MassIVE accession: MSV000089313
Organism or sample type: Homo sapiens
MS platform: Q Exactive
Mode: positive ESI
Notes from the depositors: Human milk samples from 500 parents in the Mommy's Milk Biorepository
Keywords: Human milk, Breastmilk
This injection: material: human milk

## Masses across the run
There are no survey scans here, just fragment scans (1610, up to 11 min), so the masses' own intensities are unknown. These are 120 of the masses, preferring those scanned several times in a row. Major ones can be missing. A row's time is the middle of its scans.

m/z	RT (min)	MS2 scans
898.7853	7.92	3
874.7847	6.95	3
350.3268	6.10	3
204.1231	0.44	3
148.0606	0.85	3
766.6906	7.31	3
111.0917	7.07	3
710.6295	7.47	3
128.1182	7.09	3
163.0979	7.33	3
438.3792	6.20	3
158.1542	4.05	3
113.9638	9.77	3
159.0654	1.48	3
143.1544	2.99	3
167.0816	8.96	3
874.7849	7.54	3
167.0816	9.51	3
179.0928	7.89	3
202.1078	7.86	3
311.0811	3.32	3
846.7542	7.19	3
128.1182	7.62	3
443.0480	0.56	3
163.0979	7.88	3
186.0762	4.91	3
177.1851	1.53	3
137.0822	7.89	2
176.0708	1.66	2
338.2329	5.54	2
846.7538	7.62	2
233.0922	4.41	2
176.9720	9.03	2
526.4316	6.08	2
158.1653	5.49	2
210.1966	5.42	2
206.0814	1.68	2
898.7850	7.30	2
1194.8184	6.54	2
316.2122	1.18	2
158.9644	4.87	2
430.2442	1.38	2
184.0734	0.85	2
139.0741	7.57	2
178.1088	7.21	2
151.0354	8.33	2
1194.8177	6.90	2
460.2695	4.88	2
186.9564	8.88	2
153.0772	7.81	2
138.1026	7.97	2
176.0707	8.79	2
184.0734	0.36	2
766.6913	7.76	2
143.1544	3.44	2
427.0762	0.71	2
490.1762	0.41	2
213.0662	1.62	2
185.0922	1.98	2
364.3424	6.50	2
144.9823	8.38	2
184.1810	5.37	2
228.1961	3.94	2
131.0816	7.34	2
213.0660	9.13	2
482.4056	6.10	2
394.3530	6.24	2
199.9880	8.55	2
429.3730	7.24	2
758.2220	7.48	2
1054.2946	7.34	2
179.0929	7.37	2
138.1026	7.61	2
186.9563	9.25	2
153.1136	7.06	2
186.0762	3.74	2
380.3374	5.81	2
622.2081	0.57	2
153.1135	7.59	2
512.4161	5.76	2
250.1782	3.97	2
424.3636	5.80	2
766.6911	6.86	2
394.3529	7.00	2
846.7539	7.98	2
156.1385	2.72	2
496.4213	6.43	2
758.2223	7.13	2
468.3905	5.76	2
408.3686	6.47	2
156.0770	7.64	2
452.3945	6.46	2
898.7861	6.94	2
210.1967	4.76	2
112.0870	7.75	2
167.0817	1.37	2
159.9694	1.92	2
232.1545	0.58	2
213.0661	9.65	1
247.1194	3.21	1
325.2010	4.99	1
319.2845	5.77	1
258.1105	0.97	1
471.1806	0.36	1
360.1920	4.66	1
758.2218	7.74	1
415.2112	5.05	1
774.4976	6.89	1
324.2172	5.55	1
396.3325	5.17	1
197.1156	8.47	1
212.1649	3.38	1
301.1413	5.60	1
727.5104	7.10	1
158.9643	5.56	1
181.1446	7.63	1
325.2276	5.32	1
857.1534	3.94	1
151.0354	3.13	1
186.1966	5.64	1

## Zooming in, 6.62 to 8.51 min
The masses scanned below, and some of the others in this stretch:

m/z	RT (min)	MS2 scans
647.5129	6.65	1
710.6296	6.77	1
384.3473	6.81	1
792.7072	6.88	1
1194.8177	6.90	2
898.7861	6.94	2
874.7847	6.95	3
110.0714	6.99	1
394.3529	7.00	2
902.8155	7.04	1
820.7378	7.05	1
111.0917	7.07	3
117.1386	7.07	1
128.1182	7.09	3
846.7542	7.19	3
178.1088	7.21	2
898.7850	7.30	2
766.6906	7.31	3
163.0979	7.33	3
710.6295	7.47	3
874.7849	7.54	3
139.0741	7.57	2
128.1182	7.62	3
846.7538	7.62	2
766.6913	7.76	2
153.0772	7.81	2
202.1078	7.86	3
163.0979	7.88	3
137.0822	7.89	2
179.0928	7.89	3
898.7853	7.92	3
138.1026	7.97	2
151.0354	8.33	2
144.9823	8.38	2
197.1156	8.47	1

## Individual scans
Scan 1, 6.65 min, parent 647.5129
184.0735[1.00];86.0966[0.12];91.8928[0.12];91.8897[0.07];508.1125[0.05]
SM 30:1;O2, C35H71N2O6P, [M+H]+; sphingomyelin by its class-specific fragments.
Peak formulas, by exact mass:
86.0966 C5H12N+
184.0735 C5H15NO4P+

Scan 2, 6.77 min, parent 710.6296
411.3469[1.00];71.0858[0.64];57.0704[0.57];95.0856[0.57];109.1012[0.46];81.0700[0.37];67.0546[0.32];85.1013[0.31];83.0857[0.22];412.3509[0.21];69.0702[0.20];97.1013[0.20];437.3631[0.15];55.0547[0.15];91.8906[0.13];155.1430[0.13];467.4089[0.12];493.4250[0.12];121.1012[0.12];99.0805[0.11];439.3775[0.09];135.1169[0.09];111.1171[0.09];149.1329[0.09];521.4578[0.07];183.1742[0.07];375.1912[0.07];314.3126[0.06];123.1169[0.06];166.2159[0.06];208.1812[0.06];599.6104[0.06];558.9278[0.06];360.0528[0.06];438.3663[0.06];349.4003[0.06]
Likely formula C43H80O6 ([M+NH4]+, ion C43H84NO6+). Confidence 0.97. Likely class: Glycerolipids.
Peak formulas, by exact mass:
55.0547 C4H7+
57.0704 C4H9+
67.0546 C5H7+
69.0702 C5H9+
71.0858 C5H11+
81.0700 C6H9+
83.0857 C6H11+
85.1013 C6H13+
95.0856 C7H11+
97.1013 C7H13+
99.0805 C6H11O+
109.1012 C8H13+
111.1171 C8H15+
121.1012 C9H13+
123.1169 C9H15+
135.1169 C10H15+
149.1329 C11H17+
155.1430 C10H19O+
183.1742 C12H23O+
411.3469 C25H47O4+
437.3631 C27H49O4+
439.3775 C27H51O4+
467.4089 C29H55O4+
493.4250 C31H57O4+
521.4578 C33H61O4+

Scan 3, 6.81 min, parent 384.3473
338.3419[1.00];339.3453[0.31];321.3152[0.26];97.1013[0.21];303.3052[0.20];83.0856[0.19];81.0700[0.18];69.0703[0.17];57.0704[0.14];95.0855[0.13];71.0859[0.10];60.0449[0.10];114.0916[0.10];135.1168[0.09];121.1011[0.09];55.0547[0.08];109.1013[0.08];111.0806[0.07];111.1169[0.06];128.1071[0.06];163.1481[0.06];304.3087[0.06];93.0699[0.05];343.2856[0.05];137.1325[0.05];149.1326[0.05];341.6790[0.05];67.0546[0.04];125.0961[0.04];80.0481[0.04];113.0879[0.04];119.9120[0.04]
Likely formula C23H45NO3 ([M+H]+, ion C23H46NO3+). Confidence 0.96.
Peak formulas, by exact mass:
55.0547 C4H7+
57.0704 C4H9+
60.0449 C2H6NO+
67.0546 C5H7+
69.0703 C5H9+
71.0859 C5H11+
81.0700 C6H9+
83.0856 C6H11+
93.0699 C7H9+
95.0855 C7H11+
97.1013 C7H13+
109.1013 C8H13+
111.0806 C7H11O+
111.1169 C8H15+
114.0916 C6H12NO+
121.1011 C9H13+
125.0961 C8H13O+
128.1071 C7H14NO+
135.1168 C10H15+
137.1325 C10H17+
149.1326 C11H17+
163.1481 C12H19+
303.3052 C22H39+
321.3152 C22H41O+ loss of CH5NO2
338.3419 C22H44NO+ loss of CH2O2

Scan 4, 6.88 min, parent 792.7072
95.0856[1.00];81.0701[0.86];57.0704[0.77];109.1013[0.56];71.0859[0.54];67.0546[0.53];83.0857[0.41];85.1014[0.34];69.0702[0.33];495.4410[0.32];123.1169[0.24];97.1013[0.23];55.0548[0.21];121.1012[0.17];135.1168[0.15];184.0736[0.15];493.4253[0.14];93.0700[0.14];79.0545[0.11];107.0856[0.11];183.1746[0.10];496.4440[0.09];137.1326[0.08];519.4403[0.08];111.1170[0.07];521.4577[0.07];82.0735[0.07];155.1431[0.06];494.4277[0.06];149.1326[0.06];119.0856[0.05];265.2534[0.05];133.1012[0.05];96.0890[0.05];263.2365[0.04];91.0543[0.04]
Ion formula probably C49H94NO6+.
Peak formulas, by exact mass:
55.0548 C4H7+
57.0704 C4H9+
67.0546 C5H7+
69.0702 C5H9+
71.0859 C5H11+
79.0545 C6H7+
81.0701 C6H9+
83.0857 C6H11+
85.1014 C6H13+
91.0543 C7H7+
93.0700 C7H9+
95.0856 C7H11+
97.1013 C7H13+
107.0856 C8H11+
109.1013 C8H13+
111.1170 C8H15+
119.0856 C9H11+
121.1012 C9H13+
123.1169 C9H15+
133.1012 C10H13+
135.1168 C10H15+
137.1326 C10H17+
149.1326 C11H17+
155.1431 C10H19O+
183.1746 C12H23O+
263.2365 C18H31O+
265.2534 C18H33O+
493.4253 C31H57O4+
495.4410 C31H59O4+
519.4403 C33H59O4+
521.4577 C33H61O4+

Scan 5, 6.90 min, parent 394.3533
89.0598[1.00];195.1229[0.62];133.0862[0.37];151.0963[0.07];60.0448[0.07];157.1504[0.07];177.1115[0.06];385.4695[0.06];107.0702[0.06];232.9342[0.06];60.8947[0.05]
Likely formula C21H44O5 ([M+NH4]+, ion C21H48NO5+). Confidence 0.97. Likely class: Organooxygen compounds.
Chance of each structure for C21H44O5 [M+NH4]+:
2-[2-[2-(2-tridecoxyethoxy)ethoxy]ethoxy]ethanol, CCCCCCCCCCCCCOCCOCCOCCOCCO 0.13
2-[2-[2-(2-tridecan-7-yloxyethoxy)ethoxy]ethoxy]ethanol, CCCCCCC(CCCCCC)OCCOCCOCCOCCO 0.06
CCCCCCCCCCCC(C)OCCOCCOCCOCCO (in silico) 0.04
none of these 0.77
Peak formulas, by exact mass:
107.0702 C4H11O3+
151.0963 C6H15O4+
195.1229 C8H19O5+

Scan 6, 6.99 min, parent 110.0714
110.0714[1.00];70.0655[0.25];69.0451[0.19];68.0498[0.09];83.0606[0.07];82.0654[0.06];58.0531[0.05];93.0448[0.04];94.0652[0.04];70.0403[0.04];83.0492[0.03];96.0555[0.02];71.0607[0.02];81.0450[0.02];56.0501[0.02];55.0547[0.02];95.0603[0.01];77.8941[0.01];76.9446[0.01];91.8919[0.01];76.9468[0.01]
Composition C5H8N3+; not identified further. Confidence 1.00.
Peak formulas, by exact mass:
55.0547 C4H7+ loss of CHN3
56.0501 C3H6N+ loss of C2H2N2
68.0498 C4H6N+ loss of CH2N2
69.0451 C3H5N2+ loss of C2H3N
70.0655 C4H8N+ loss of CN2
71.0607 C3H7N2+ loss of C2HN
81.0450 C4H5N2+ loss of CH3N
83.0606 C4H7N2+ loss of HCN
93.0448 C5H5N2+ loss of NH3
96.0555 C4H6N3+ loss of CH2
110.0714 C5H8N3+ (precursor)

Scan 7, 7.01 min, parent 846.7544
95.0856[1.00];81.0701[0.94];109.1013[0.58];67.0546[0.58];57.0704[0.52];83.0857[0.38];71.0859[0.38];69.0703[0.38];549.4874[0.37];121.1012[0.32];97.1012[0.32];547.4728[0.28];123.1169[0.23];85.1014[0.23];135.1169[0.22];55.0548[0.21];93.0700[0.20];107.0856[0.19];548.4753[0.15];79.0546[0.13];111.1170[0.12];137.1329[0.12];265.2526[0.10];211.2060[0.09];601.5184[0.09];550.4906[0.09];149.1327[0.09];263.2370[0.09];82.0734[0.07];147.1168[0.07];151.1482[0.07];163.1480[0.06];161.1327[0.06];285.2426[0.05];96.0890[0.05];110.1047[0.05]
[M+NH4]+ of TG 50:3, C53H96O6 (rule-based lipid annotation).
Peak formulas, by exact mass:
55.0548 C4H7+
57.0704 C4H9+
67.0546 C5H7+
69.0703 C5H9+
71.0859 C5H11+
79.0546 C6H7+
81.0701 C6H9+
83.0857 C6H11+
85.1014 C6H13+
93.0700 C7H9+
95.0856 C7H11+
97.1012 C7H13+
107.0856 C8H11+
109.1013 C8H13+
111.1170 C8H15+
121.1012 C9H13+
123.1169 C9H15+
135.1169 C10H15+
137.1329 C10H17+
147.1168 C11H15+
149.1327 C11H17+
151.1482 C11H19+
161.1327 C12H17+
163.1480 C12H19+
211.2060 C14H27O+
263.2370 C18H31O+
265.2526 C18H33O+
285.2426 C17H33O3+
547.4728 C35H63O4+
549.4874 C35H65O4+
601.5184 C39H69O4+

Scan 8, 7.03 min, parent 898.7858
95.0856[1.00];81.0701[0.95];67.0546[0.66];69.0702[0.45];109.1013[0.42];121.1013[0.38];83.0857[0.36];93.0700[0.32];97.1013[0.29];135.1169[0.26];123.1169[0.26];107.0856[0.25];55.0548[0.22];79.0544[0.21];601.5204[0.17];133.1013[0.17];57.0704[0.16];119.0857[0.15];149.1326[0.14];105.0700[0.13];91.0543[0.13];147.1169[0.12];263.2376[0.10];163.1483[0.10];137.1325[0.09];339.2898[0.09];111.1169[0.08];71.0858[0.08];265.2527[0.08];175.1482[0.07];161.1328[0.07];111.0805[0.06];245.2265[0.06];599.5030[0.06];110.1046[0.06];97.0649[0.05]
Likely formula C57H100O6 ([M+NH4]+, ion C57H104NO6+). Confidence 0.91. Likely class: Glycerolipids.
Peak formulas, by exact mass:
55.0548 C4H7+
57.0704 C4H9+
67.0546 C5H7+
69.0702 C5H9+
71.0858 C5H11+
79.0544 C6H7+
81.0701 C6H9+
83.0857 C6H11+
91.0543 C7H7+
93.0700 C7H9+
95.0856 C7H11+
97.0649 C6H9O+
97.1013 C7H13+
105.0700 C8H9+
107.0856 C8H11+
109.1013 C8H13+
111.0805 C7H11O+
111.1169 C8H15+
119.0857 C9H11+
121.1013 C9H13+
123.1169 C9H15+
133.1013 C10H13+
135.1169 C10H15+
137.1325 C10H17+
147.1169 C11H15+
149.1326 C11H17+
161.1328 C12H17+
163.1483 C12H19+
175.1482 C13H19+
245.2265 C18H29+
263.2376 C18H31O+
265.2527 C18H33O+
339.2898 C21H39O3+
599.5030 C39H67O4+
601.5204 C39H69O4+

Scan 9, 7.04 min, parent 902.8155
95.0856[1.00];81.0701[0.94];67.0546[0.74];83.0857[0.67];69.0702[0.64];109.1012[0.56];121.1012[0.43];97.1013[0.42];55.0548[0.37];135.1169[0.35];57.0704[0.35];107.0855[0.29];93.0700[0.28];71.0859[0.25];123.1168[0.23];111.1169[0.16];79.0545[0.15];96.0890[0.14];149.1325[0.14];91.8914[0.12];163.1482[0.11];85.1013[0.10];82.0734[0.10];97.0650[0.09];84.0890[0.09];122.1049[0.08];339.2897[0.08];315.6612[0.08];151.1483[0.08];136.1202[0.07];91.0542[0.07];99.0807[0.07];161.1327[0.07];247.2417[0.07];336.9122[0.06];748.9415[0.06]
Likely formula C57H104O6 ([M+NH4]+, ion C57H108NO6+). Confidence 0.95. Likely class: Glycerolipids.
Peak formulas, by exact mass:
55.0548 C4H7+
57.0704 C4H9+
67.0546 C5H7+
69.0702 C5H9+
71.0859 C5H11+
79.0545 C6H7+
81.0701 C6H9+
83.0857 C6H11+
85.1013 C6H13+
91.0542 C7H7+
93.0700 C7H9+
95.0856 C7H11+
97.0650 C6H9O+
97.1013 C7H13+
99.0807 C6H11O+
107.0855 C8H11+
109.1012 C8H13+
111.1169 C8H15+
121.1012 C9H13+
123.1168 C9H15+
135.1169 C10H15+
149.1325 C11H17+
151.1483 C11H19+
161.1327 C12H17+
163.1482 C12H19+
247.2417 C18H31+
339.2897 C21H39O3+

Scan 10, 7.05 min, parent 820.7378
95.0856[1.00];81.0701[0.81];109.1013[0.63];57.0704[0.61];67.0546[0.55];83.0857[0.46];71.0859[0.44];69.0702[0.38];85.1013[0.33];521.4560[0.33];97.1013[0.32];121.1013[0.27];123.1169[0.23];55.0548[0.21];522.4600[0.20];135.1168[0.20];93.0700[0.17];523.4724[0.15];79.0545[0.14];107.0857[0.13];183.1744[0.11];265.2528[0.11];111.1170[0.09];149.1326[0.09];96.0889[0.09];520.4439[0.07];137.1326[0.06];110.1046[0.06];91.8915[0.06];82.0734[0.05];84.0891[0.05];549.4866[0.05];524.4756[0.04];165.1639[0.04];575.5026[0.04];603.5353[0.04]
Lipid: TG 48:2 (C51H94O6, [M+NH4]+).
Peak formulas, by exact mass:
55.0548 C4H7+
57.0704 C4H9+
67.0546 C5H7+
69.0702 C5H9+
71.0859 C5H11+
79.0545 C6H7+
81.0701 C6H9+
83.0857 C6H11+
85.1013 C6H13+
93.0700 C7H9+
95.0856 C7H11+
97.1013 C7H13+
107.0857 C8H11+
109.1013 C8H13+
111.1170 C8H15+
121.1013 C9H13+
123.1169 C9H15+
135.1168 C10H15+
137.1326 C10H17+
149.1326 C11H17+
165.1639 C12H21+
183.1744 C12H23O+
265.2528 C18H33O+
521.4560 C33H61O4+
523.4724 C33H63O4+
549.4866 C35H65O4+
575.5026 C37H67O4+
603.5353 C39H71O4+

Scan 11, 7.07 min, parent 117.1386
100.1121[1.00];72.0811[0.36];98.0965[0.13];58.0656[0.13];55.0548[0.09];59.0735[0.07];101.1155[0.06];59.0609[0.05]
Likely formula C6H16N2 ([M+H]+, ion C6H17N2+). Confidence 0.96. Likely class: Organonitrogen compounds.
Peak formulas, by exact mass:
55.0548 C4H7+
58.0656 C3H8N+ loss of C3H9N
59.0609 C2H7N2+ loss of C4H10
72.0811 C4H10N+ loss of C2H7N
100.1121 C6H14N+ loss of NH3

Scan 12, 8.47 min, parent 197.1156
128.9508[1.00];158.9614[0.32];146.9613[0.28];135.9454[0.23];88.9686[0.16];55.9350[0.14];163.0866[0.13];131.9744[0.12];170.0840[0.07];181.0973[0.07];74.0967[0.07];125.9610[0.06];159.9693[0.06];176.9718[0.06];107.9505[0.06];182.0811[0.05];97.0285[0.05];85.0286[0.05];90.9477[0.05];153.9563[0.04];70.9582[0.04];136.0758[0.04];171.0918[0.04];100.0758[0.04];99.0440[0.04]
Fragments with one fitting formula: 97.0285 C5H5O2+, 85.0286 C4H5O2+, 74.0967 C4H12N+.

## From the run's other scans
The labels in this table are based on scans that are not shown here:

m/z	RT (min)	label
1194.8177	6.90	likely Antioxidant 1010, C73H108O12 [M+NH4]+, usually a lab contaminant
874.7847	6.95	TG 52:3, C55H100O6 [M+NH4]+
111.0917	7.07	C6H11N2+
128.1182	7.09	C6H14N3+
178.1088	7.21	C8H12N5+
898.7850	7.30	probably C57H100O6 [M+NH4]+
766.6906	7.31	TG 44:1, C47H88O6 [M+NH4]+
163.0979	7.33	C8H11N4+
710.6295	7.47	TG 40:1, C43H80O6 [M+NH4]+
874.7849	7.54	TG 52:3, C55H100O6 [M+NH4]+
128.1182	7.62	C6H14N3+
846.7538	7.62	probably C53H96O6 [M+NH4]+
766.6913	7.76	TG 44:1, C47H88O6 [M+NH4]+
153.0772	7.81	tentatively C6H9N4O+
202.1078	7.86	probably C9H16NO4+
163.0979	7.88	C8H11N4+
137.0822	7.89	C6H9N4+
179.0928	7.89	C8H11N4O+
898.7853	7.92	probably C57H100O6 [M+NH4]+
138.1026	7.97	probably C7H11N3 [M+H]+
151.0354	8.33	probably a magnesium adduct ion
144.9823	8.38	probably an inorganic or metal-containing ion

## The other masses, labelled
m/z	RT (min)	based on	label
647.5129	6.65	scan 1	SM 30:1;O2, C35H71N2O6P [M+H]+
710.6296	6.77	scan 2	probably C43H80O6 [M+NH4]+
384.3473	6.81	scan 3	probably C23H45NO3 [M+H]+
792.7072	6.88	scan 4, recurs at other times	tentatively C49H94NO6+ (perhaps background, or a peak's tail)
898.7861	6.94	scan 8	probably C57H100O6 [M+NH4]+
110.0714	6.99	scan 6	C5H8N3+
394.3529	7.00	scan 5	probably C21H44O5 [M+NH4]+
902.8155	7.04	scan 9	probably C57H104O6 [M+NH4]+
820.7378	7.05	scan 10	TG 48:2, C51H94O6 [M+NH4]+
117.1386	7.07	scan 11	probably C6H16N2 [M+H]+
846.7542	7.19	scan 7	TG 50:3, C53H96O6 [M+NH4]+
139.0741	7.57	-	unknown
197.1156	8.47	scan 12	unknown